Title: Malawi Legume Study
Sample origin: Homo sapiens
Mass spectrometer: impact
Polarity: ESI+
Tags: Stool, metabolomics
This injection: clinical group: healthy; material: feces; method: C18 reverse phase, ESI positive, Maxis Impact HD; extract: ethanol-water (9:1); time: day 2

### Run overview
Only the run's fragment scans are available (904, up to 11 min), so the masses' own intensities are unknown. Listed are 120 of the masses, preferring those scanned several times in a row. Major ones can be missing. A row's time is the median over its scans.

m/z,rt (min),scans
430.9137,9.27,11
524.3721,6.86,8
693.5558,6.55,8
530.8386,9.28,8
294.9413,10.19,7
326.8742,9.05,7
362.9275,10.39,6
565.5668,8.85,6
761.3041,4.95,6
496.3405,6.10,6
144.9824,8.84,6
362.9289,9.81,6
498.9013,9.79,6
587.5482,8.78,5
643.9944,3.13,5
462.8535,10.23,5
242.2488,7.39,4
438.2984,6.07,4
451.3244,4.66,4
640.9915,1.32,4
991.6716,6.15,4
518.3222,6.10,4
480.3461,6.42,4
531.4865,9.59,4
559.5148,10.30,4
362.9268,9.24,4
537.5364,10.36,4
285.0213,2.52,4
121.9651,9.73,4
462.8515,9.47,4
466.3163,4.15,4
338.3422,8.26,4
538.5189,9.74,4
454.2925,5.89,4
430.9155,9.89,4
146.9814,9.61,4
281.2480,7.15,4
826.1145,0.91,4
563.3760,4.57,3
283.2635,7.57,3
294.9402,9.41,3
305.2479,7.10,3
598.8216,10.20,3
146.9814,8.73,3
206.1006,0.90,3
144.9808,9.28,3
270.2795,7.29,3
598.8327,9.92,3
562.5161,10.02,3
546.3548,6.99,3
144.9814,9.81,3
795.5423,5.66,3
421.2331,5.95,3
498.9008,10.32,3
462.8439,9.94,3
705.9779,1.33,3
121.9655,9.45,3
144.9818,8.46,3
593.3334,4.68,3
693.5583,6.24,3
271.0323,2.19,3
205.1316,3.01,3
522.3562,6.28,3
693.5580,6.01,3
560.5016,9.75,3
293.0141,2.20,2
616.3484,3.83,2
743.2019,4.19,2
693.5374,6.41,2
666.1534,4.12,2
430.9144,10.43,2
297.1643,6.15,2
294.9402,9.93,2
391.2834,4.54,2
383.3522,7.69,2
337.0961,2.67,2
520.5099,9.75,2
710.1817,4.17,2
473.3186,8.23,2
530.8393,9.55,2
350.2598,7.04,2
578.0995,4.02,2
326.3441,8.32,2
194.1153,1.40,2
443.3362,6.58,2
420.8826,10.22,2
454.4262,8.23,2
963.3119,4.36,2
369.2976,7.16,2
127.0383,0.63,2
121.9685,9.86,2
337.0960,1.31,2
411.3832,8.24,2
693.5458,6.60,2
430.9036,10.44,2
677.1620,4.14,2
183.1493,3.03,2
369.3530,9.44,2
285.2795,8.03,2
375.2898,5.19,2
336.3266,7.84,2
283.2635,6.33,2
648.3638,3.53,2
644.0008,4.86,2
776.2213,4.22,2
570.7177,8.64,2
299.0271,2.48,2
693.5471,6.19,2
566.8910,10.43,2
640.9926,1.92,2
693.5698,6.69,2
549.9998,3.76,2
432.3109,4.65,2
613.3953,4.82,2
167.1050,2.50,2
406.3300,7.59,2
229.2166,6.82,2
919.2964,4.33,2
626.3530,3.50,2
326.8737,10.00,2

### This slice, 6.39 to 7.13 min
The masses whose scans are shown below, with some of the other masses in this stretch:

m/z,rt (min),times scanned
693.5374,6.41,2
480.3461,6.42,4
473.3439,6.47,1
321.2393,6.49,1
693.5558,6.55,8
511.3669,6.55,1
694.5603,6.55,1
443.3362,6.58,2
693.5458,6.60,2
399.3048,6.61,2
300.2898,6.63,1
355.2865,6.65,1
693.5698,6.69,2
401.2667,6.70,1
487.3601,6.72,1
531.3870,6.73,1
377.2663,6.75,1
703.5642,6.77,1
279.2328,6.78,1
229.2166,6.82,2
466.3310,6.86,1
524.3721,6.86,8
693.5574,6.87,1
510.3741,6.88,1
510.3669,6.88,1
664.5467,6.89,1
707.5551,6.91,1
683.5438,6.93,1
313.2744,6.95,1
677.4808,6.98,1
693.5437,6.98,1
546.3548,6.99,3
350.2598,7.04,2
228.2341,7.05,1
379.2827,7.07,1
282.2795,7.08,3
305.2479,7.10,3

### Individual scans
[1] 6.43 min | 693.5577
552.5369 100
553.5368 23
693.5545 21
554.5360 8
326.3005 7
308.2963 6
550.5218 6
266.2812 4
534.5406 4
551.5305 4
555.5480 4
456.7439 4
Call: Reads as inorganic or metal-containing ion. Confidence 0.80.

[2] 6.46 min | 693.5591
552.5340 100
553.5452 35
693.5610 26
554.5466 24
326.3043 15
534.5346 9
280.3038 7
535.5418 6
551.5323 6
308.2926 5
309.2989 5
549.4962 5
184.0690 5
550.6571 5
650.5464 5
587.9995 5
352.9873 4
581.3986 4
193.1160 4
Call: Likely formula C37H77N2O7P ([M+H]+, ion C37H78N2O7P+). A better scan would help confirm this. Confidence 0.80.
Peak formulas, by exact mass:
- 308.2926 C20H38NO+
- 326.3043 C20H40NO2+
- 535.5418 C36H71O2+
- 549.4962 C34H65N2O3+
- 552.5340 C35H70NO3+
- 650.5464 C36H77NO6P+ (HNCO lost)
- 693.5610 precursor

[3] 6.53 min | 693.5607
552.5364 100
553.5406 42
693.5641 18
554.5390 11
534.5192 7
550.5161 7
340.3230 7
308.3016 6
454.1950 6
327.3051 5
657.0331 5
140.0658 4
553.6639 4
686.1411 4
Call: Likely the lipid PE-Cer 35:0;O3 (C37H77N2O7P, [M+H]+). Confidence 0.86.
Peak formulas, by exact mass:
- 327.3051 C24H39+
- 340.3230 C21H42NO2+
- 550.5161 C35H68NO3+
- 552.5364 C35H70NO3+

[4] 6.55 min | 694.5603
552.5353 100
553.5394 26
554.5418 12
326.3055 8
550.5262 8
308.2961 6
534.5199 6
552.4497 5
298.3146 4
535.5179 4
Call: Tentatively the lipid PE-Cer 35:0;O3 (C37H77N2O7P, [M+H]+). The selected precursor is its M+1 isotope peak. Confidence 0.65.

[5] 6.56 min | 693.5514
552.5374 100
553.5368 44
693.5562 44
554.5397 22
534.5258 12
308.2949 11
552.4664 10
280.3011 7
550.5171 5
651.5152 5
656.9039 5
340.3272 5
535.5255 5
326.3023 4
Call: Likely the lipid PE-Cer 35:0;O3 (C37H77N2O7P, [M+H]+). Confidence 0.87.
Peak formulas, by exact mass:
- 280.3011 C19H38N+
- 308.2949 C20H38NO+
- 534.5258 C35H68NO2+
- 550.5171 C35H68NO3+
- 552.5374 C35H70NO3+
- 693.5562 precursor

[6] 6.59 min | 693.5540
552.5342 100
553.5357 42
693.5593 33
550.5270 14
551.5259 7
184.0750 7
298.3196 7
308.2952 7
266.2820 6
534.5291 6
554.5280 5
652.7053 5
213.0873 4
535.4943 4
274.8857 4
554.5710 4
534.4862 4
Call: Reads as inorganic or metal-containing ion. Confidence 0.80.

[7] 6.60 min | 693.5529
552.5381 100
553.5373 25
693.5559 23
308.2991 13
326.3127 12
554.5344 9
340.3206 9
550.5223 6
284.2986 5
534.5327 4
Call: Likely the lipid PE-Cer 35:0;O3 (C37H77N2O7P, [M+H]+). Confidence 0.87.
Peak formulas, by exact mass:
- 340.3206 C21H42NO2+
- 550.5223 C35H68NO3+
- 552.5381 C35H70NO3+
- 693.5559 precursor

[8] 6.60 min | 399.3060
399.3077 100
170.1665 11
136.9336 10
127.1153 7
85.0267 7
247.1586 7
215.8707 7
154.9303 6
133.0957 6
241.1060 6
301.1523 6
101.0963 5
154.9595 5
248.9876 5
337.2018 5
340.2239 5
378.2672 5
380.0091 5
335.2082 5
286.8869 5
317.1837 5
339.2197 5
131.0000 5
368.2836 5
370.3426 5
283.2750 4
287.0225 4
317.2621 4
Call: Tentative composition C21H44NaO5+. Another ion of the same compound would help confirm this.

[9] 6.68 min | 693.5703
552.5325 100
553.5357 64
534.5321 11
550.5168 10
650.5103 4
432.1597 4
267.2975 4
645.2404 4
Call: Formula candidates: C41H78N2O4P+, score 0.08. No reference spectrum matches.

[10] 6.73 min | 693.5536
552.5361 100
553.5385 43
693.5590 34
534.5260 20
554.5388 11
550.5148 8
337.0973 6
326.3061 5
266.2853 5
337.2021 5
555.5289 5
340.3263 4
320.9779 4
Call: Likely the lipid PE-Cer 35:0;O3 (C37H77N2O7P, [M+H]+). Confidence 0.86.
Peak formulas, by exact mass:
- 266.2853 C18H36N+
- 326.3061 C20H40NO2+
- 534.5260 C35H68NO2+
- 552.5361 C35H70NO3+
- 693.5590 precursor

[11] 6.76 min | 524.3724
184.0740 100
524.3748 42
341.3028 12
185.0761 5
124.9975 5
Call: Ion formula C26H55NO7P+; adduct and structure open. A better scan would help confirm this. Confidence 0.93.
Peak formulas, by exact mass:
- 184.0740 C5H15NO4P+
- 341.3028 C21H41O3+
- 524.3748 precursor

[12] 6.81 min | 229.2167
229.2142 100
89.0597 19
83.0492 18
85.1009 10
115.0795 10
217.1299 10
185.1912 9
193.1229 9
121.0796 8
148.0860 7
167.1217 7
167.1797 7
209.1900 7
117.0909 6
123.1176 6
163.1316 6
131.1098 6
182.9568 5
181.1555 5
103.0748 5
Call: Small ions: 167.1797 C12H23+, 89.0597 C4H9O2+, 85.1009 C6H13+. Formula candidates: C14H29O2+, score 0.23. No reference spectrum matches.

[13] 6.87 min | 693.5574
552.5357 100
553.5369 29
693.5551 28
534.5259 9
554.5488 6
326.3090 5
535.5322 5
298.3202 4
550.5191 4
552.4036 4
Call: Likely the lipid PE-Cer 35:0;O3 (C37H77N2O7P, [M+H]+). Confidence 0.88.
Peak formulas, by exact mass:
- 534.5259 C35H68NO2+
- 550.5191 C35H68NO3+
- 552.4036 C28H59NO7P+
- 552.5357 C35H70NO3+
- 554.5488 C35H72NO3+

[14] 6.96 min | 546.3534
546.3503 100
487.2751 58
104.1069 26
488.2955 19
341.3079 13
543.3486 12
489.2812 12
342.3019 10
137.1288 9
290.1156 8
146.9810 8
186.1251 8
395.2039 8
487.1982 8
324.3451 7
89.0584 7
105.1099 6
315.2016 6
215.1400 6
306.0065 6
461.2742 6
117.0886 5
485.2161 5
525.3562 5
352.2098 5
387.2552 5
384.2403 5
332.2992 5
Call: Ion formula C26H54NNaO7P+; adduct and structure open.

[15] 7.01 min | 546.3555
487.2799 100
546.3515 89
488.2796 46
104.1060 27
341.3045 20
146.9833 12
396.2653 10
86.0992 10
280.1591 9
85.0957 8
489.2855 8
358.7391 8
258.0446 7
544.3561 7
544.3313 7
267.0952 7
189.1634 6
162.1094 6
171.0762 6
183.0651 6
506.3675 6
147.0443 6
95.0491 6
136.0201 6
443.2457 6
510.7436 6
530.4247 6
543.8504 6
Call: Tentatively the lipid LPC 18:0 (C26H54NO7P, [M+Na]+). Confidence 0.56.
Peak formulas, by exact mass:
- 95.0491 C6H7O+
- 104.1060 C5H14NO+
- 146.9833 C4H4O4P+
- 147.0443 C9H7O2+
- 183.0651 C9H11O4+
- 189.1634 C14H21+
- 341.3045 C21H41O3+
- 396.2653 C20H40NNaO3P+
- 487.2799 C23H45NaO7P+ (C3H9N lost)
- 546.3515 precursor

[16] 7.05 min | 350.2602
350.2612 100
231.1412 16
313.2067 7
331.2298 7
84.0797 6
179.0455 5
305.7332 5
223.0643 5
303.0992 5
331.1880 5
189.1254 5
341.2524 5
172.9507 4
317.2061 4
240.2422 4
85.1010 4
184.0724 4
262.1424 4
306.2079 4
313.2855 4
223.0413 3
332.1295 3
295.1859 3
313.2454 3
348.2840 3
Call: Small ions: 85.1010 C6H13+, 84.0797 C5H10N+. No formula scored well. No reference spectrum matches.

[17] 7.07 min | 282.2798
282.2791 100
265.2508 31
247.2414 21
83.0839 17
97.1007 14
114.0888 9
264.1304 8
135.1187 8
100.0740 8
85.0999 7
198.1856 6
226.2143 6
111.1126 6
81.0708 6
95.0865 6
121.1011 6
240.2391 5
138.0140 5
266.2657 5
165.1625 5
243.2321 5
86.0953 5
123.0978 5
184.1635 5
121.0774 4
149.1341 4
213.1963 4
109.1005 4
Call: Likely the lipid FA 18:1 amide (C18H35NO, [M+H]+).

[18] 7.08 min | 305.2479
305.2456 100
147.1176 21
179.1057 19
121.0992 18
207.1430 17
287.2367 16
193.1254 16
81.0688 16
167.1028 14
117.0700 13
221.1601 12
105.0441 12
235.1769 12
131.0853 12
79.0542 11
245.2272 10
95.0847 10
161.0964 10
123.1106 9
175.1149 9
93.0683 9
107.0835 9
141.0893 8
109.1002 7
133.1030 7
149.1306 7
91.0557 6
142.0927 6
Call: Ion formula C20H33O2+; adduct and structure open.

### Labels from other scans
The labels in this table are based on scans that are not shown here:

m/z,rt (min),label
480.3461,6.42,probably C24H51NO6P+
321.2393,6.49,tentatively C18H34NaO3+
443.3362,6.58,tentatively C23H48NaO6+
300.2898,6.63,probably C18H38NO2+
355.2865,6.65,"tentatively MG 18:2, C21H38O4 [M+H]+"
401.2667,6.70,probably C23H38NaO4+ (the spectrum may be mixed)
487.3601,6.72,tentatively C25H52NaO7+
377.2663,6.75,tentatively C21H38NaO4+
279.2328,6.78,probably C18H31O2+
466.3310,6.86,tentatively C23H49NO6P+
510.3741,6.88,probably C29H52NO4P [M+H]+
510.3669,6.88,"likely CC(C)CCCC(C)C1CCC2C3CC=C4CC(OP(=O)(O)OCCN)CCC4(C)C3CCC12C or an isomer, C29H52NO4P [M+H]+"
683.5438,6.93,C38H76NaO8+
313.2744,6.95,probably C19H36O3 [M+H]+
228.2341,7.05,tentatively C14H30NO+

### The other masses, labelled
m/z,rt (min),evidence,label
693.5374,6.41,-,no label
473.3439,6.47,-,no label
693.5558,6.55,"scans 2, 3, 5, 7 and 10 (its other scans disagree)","likely PE-Cer 35:0;O3, C37H77N2O7P [M+H]+"
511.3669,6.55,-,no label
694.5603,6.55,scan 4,perhaps an isotope peak of C37H78N2O7P+
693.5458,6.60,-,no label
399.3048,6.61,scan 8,tentatively C21H44NaO5+
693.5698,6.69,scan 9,no label
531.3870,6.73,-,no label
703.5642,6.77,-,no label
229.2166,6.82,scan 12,no label
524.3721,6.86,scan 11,probably C26H55NO7P+
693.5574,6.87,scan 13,"likely PE-Cer 35:0;O3, C37H77N2O7P [M+H]+"
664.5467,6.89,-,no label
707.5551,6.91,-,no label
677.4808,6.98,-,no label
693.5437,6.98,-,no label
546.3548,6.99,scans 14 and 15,"tentatively LPC 18:0, C26H54NO7P [M+Na]+"
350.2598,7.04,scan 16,no label
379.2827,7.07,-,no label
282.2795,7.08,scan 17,"likely FA 18:1 amide, C18H35NO [M+H]+, usually a lab contaminant"
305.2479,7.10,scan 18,probably C20H33O2+